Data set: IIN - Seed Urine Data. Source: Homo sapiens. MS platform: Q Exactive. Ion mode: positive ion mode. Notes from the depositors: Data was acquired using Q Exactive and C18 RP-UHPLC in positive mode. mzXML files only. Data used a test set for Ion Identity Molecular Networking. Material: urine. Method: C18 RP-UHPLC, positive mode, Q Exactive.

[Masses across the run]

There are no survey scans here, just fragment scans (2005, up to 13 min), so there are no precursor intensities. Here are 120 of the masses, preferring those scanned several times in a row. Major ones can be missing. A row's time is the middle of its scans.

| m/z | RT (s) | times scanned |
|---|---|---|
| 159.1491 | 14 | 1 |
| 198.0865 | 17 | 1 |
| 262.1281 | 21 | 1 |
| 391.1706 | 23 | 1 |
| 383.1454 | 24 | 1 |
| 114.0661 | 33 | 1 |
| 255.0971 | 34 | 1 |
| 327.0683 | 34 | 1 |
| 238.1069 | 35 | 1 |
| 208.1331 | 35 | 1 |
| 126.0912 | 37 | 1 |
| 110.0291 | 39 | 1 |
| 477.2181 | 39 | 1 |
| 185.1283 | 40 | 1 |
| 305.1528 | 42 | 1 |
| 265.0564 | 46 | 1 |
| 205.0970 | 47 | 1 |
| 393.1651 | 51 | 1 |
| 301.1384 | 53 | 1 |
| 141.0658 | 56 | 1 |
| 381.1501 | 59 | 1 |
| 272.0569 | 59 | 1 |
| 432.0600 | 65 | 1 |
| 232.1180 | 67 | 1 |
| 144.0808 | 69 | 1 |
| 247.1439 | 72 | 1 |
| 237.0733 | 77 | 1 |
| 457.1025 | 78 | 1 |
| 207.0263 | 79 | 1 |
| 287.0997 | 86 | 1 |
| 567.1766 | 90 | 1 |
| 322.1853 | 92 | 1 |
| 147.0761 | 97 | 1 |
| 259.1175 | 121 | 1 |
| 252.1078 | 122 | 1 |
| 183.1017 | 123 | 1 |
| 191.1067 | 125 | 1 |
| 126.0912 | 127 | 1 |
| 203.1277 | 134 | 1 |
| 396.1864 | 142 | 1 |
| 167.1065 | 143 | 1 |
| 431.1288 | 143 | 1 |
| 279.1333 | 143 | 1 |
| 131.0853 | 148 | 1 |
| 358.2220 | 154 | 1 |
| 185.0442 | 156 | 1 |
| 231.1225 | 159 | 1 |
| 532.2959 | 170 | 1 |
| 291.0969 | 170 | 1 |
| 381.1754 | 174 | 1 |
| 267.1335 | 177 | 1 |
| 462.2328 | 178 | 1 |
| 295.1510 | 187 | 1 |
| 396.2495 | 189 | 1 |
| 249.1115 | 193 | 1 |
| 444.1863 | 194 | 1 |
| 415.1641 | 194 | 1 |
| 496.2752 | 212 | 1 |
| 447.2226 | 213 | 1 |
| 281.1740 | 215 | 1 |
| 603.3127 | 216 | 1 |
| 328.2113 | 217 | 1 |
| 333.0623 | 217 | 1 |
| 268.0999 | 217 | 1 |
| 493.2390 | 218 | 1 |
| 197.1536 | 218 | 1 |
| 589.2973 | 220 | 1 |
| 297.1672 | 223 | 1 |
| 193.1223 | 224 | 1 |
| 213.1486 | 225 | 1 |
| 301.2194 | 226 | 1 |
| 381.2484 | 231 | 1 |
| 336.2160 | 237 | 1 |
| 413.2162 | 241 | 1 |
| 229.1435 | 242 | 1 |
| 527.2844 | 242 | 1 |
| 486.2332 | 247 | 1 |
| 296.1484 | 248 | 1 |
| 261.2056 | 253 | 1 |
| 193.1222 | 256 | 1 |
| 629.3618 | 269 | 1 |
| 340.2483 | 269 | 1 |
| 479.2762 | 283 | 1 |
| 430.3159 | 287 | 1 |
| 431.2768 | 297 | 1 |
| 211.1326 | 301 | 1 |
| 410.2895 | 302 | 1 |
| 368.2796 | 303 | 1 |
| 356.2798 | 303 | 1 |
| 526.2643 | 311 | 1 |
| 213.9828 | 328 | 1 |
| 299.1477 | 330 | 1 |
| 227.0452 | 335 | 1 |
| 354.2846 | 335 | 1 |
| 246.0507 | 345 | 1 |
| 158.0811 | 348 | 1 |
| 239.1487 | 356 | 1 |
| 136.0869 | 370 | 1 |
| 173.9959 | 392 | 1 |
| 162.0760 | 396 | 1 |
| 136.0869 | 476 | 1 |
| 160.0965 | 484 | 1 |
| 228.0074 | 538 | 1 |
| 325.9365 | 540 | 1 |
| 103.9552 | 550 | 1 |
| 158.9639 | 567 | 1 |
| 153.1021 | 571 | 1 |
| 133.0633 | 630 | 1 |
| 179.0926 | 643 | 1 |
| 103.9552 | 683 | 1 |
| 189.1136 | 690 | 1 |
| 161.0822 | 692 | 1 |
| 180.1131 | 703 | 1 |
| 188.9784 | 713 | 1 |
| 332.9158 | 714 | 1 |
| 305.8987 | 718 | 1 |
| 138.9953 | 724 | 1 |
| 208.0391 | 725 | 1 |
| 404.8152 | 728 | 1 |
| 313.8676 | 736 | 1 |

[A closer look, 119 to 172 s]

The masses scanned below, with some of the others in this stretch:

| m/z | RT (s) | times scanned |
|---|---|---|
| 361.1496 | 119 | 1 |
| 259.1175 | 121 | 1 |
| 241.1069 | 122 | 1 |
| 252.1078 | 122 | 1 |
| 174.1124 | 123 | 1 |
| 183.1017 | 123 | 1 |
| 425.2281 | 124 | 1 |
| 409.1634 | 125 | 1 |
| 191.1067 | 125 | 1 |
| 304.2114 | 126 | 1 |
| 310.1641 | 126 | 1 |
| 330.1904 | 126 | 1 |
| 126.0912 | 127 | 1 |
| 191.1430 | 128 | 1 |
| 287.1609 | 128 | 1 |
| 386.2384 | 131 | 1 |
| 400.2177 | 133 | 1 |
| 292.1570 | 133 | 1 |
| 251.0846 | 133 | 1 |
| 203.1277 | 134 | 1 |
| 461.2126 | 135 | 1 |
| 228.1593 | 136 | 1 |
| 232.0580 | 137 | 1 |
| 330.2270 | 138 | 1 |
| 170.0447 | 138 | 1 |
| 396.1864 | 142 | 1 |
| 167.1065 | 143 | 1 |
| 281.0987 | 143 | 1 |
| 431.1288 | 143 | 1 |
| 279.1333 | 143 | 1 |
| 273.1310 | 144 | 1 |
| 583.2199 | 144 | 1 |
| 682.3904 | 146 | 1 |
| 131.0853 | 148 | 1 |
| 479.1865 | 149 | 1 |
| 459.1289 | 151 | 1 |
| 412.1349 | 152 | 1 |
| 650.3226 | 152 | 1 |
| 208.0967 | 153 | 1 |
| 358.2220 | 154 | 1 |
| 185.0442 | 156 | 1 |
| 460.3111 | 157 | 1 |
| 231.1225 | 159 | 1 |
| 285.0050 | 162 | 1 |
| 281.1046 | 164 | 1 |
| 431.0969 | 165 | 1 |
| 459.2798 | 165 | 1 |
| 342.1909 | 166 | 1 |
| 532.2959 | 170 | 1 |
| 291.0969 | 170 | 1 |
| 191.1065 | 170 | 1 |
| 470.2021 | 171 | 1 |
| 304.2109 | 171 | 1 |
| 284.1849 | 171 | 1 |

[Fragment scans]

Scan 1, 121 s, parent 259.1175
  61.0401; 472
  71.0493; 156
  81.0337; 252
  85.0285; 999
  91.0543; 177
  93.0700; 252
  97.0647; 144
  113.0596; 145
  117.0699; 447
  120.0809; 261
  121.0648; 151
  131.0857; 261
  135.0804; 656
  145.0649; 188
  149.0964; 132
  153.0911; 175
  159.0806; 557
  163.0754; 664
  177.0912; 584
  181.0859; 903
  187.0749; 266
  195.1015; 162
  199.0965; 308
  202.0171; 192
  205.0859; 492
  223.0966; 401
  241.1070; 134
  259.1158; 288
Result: Peaks explained: 181.0859 C10H13O3+, 163.0754 C10H11O2+, 85.0285 C4H5O2+. C12H19O6+ fits the precursor's mass; [M+H]+ of C12H18O6. Structure not assigned.

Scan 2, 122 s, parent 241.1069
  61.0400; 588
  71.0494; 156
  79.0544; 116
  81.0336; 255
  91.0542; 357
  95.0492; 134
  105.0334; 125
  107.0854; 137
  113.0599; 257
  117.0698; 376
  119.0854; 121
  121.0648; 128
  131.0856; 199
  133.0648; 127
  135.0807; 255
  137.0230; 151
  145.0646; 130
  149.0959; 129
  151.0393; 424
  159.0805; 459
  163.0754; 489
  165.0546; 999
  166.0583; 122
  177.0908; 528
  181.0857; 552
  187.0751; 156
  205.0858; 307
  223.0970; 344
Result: Comes out with scan 1, and together they fit one molecule, C12H18O6, as [M+H]+ there and [M+H-H2O]+ here. That would make the ion C12H17O5+.

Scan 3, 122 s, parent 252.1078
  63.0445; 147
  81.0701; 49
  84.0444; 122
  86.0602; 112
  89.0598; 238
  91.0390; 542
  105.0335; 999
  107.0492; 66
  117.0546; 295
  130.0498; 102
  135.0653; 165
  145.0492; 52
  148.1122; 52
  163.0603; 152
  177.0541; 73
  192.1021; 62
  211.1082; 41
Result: Assigned ions: 105.0335 C7H5O+, 91.0390 C3H7O3+. Ion formula C9H18NO7+; adduct and structure open. (p = 0.94)

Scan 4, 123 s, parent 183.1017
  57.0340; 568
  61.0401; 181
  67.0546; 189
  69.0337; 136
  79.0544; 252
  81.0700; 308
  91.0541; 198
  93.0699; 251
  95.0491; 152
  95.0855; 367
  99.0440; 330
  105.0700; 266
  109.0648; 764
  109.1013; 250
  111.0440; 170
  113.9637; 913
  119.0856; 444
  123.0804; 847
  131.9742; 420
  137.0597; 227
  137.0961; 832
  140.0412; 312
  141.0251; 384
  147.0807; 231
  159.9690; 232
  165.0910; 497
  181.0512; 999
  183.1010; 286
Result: Losses from the precursor: H2O to 165.0910, CH2O2 to 137.0961, C2H4O2 to 123.0804, CH2O2 + H2O to 119.0856. Peaks explained: 165.0910 C10H13O2+, 137.0961 C9H13O+, 123.0804 C8H11O+, 119.0856 C9H11+, 109.0648 C7H9O+, 57.0340 C3H5O+. Likely formula C10H14O3 ([M+H]+, ion C10H15O3+). (p = 0.75)

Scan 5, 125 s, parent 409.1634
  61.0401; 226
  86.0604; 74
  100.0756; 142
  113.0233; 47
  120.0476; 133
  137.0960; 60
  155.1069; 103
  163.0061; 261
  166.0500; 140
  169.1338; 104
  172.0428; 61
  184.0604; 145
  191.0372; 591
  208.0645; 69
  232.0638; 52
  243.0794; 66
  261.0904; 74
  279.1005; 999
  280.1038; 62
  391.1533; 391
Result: Fragment formulas: 279.1005 C10H19N2O5S+, 191.0372 C7H11O4S+. Likely formula C16H28N2O8S ([M+H]+, ion C16H29N2O8S+). (p = 0.95)

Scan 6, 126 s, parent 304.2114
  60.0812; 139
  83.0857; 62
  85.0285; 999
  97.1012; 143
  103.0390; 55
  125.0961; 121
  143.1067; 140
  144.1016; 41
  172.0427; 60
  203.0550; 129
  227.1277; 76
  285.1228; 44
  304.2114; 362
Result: Fragment formulas: 227.1277 C12H19O4+, 143.1067 C8H15O2+, 125.0961 C8H13O+, 97.1012 C7H13+, 85.0285 C4H5O2+, 60.0812 C3H10N+. [M+H]+ of CAR 8:0;O, C15H29NO5 (rule-based lipid annotation).

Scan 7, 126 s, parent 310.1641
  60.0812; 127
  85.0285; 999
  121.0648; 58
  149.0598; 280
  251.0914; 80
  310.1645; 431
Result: Peaks explained: 149.0598 C9H9O2+, 85.0285 C4H5O2+. Ion formula C16H24NO5+; adduct and structure open. (p = 0.94)

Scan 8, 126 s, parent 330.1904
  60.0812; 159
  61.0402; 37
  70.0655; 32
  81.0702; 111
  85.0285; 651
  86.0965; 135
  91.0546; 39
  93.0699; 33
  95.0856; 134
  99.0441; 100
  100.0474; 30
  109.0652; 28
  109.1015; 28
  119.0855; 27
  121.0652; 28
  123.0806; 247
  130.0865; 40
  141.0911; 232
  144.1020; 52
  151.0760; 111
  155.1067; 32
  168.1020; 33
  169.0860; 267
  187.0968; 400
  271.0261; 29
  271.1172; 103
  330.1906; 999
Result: Peaks explained: 187.0968 C9H15O4+, 85.0285 C4H5O2+. acylcarnitine; CAR 9:2;O2; C16H27NO6; [M+H]+.

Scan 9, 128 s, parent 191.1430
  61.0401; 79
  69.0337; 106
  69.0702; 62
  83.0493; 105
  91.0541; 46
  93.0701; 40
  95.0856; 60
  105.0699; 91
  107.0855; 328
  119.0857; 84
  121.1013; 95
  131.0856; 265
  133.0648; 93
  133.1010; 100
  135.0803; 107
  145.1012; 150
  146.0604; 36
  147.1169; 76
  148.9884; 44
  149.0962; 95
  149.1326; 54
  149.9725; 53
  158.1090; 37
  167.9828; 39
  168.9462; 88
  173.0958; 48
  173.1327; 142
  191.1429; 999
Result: Fragment formulas: 173.1327 C13H17+, 145.1012 C11H13+, 131.0856 C10H11+, 107.0855 C8H11+. Ion formula C13H19O+; adduct and structure open. (p = 1.00)

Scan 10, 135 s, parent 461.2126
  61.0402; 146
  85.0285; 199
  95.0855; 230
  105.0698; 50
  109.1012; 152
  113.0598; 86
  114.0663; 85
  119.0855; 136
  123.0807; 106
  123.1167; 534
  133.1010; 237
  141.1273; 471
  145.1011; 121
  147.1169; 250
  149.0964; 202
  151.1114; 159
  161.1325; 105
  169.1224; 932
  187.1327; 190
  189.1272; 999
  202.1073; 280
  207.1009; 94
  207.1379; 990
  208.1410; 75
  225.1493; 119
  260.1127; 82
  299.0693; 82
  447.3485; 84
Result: Formula candidates: C20H33N2O10+ 0.74; C21H29N6O6+ 0.16. If C20H33N2O10+: fragment formulas: 207.1379 C13H19O2+, 202.1073 C9H16NO4+, 189.1272 C13H17O+, 169.1224 C10H17O2+, 141.1273 C9H17O+, 123.1167 C9H15+.

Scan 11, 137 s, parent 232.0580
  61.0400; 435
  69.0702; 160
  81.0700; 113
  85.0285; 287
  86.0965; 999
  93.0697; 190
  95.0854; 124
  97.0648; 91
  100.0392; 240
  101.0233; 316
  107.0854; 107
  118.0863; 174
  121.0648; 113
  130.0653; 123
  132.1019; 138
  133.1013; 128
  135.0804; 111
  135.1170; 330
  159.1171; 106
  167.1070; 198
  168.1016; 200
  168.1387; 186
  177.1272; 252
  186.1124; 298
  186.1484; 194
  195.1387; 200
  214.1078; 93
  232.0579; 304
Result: Ion formula C10H11NNaO4+; adduct and structure open. This ion alone may not settle the call. Much of the strong signal is not assigned to this ion.

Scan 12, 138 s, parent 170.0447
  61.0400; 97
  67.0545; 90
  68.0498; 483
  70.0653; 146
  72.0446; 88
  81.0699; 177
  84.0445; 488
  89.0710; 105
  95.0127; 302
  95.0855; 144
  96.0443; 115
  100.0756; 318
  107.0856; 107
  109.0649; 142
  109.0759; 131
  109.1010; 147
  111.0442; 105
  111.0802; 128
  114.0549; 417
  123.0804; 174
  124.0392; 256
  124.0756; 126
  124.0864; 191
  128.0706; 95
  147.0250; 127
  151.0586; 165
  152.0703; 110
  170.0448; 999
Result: Losses from the precursor: CH2O2 to 124.0392, C2H2O3 to 96.0443, C2H5NO2 to 95.0127, C3H2O3 to 84.0445. Likely formula C7H7NO4 ([M+H]+, ion C7H8NO4+).

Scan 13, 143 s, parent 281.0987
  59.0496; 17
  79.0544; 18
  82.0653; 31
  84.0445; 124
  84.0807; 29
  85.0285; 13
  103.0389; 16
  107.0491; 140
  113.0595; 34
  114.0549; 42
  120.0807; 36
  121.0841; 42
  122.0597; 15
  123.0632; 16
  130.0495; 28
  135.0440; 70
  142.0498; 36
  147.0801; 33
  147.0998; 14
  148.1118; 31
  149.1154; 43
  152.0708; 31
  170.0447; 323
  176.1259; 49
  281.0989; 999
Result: By mass alone: 142.0498 C6H8NO3+, 114.0549 C5H8NO2+, 113.0595 C6H9O2+, 107.0491 C7H7O+, 84.0445 C4H6NO+. Possible markers: 84.0445 (glutamate or glutamine fragment).

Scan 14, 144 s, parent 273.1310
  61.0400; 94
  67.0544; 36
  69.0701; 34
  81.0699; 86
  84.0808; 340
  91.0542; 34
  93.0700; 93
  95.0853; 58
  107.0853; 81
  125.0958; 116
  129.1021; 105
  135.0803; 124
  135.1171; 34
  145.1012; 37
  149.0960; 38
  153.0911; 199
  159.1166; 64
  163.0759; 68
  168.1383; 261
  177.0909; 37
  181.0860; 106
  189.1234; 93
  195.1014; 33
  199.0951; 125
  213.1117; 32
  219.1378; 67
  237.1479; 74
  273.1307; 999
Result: By mass alone: 168.1383 C10H18NO+, 135.0803 C9H11O+, 129.1021 C6H13N2O+, 93.0700 C7H9+, 84.0808 C5H10N+. Possible markers: 84.0808 (lysine or pipecolate immonium).

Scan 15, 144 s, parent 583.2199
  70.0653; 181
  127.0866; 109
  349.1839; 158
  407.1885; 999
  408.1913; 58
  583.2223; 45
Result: Losses from the precursor: C6H8O6 to 407.1885. By mass alone: 127.0866 C6H11N2O+, 70.0653 C4H8N+. Possible markers: 70.0653 (proline immonium).

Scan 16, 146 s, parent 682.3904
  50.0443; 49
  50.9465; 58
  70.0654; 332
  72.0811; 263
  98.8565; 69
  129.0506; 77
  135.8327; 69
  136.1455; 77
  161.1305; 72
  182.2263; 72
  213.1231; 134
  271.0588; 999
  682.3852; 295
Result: By mass alone: 72.0811 C4H10N+, 70.0654 C4H8N+. Possible markers: 70.0654 (proline immonium).

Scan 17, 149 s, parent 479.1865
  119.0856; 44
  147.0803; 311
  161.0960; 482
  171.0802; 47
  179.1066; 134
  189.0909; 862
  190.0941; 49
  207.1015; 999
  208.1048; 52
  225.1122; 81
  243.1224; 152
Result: Formula candidates: C19H31N2O12+ 0.82. Top candidate: [M+H]+ of C19H30N2O12.

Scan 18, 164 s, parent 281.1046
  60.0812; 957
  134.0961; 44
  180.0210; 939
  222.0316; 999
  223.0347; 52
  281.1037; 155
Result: Losses from the precursor: C3H9N to 222.0316. Fragments: 222.0316 C11H9ClNO2+, 180.0210 C9H7ClNO+, 60.0812 C3H10N+. Likely formula C14H18ClN2O2 ([M]+, ion C14H18ClN2O2+). (p = 0.84).
Structure candidates for C14H18ClN2O2 [M]+, most likely first:
0.07 C[N+](C)(C)C(Cc1c[nH]c2ccc(Cl)cc12)C(=O)O (in silico)
0.05 C[N+](C)(C)C(Cc1c[nH]c2c(Cl)cccc12)C(=O)O (in silico)
0.88 something else

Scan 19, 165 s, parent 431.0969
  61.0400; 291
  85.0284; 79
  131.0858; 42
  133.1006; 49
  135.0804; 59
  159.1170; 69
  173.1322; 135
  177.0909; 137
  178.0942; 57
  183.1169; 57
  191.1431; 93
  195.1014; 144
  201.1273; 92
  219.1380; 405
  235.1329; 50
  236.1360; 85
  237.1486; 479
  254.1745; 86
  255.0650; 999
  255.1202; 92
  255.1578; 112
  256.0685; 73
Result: Losses from the precursor: C6H8O6 to 255.0650. Peaks explained: 255.0650 C15H11O4+, 177.0909 C11H13O2+, 85.0284 C4H5O2+. Likely formula C21H18O10 ([M+H]+, ion C21H19O10+).

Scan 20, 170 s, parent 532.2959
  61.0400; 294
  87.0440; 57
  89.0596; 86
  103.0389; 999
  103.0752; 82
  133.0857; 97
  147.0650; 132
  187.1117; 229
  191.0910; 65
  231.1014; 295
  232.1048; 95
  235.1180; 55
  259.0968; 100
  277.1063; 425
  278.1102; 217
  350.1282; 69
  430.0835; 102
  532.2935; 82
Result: Assigned product ions: 277.1063 C15H17O5+, 231.1014 C14H15O3+, 187.1117 C13H15O+, 103.0389 C4H7O3+. Best ion formula, uncertain: C22H46NO13+. (p = 0.59).
Structure candidates for C22H42O13 [M+NH4]+, most likely first:
0.15 COC(=O)COCCOCCOCCOCCOCCOCCOCCOCCOCC(=O)OC
0.06 CCOC(=O)COCCOCCOCCOCCOCCOCCOCCOCCOCC(=O)O (in silico)
0.79 something else

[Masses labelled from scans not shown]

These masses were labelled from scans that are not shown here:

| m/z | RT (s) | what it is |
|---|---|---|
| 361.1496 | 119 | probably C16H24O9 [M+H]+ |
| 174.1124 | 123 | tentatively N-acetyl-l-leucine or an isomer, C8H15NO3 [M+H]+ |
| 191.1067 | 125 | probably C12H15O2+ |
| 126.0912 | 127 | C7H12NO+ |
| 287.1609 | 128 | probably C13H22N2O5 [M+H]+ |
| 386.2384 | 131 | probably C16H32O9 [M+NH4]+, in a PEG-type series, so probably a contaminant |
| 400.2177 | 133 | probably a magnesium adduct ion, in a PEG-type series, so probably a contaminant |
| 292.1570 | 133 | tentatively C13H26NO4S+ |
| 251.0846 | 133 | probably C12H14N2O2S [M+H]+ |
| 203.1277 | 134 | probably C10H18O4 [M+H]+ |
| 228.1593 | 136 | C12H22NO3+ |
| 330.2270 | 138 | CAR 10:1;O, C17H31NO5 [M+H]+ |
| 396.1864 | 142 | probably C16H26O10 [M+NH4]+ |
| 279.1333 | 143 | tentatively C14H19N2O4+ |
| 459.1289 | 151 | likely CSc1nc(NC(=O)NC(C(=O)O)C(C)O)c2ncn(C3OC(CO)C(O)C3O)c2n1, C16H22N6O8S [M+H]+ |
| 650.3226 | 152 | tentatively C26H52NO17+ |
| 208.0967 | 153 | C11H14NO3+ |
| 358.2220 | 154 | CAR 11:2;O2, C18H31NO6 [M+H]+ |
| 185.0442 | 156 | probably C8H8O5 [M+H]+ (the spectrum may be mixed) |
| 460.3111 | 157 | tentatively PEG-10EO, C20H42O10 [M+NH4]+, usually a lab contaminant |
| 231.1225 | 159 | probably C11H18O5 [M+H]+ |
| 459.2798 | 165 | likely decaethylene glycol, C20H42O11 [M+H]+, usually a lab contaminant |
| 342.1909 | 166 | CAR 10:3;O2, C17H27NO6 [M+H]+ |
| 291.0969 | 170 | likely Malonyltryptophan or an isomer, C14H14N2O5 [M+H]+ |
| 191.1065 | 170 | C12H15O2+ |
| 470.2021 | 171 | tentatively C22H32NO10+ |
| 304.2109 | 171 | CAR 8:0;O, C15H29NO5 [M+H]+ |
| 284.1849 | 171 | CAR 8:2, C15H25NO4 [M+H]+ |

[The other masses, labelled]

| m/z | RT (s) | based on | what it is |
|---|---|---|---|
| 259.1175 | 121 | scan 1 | probably C12H18O6 [M+H]+ |
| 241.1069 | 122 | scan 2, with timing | probably [M+H-H2O]+ of the molecule that gives 259.1175 (C12H18O6) |
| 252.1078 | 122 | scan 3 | C9H18NO7+ |
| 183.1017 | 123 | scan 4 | probably C10H14O3 [M+H]+ |
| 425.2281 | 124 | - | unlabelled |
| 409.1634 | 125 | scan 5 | probably C16H28N2O8S [M+H]+ |
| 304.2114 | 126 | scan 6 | CAR 8:0;O, C15H29NO5 [M+H]+ |
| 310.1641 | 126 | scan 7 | C16H24NO5+ |
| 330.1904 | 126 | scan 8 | CAR 9:2;O2, C16H27NO6 [M+H]+ |
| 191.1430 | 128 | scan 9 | C13H19O+ |
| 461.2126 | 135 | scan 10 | unlabelled |
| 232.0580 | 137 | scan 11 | probably C10H11NNaO4+ (the spectrum may be mixed) |
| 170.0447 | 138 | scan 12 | probably C7H7NO4 [M+H]+ |
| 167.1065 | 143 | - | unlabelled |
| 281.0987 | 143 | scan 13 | unlabelled |
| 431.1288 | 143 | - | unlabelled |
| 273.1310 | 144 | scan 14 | unlabelled |
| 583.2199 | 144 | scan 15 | unlabelled |
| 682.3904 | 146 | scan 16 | unlabelled |
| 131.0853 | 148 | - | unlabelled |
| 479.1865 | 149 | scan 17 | unlabelled |
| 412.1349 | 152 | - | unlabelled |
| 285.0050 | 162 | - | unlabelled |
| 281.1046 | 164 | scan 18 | probably C14H18ClN2O2 [M]+ |
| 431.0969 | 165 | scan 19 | probably C21H18O10 [M+H]+ |
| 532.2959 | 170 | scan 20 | tentatively C22H46NO13+, in a PEG-type series, so probably a contaminant |

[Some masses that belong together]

- At 121 s, 2 masses probably come from one molecule, C12H18O6: 259.1175 [M+H]+ and 241.1069 [M+H-H2O]+.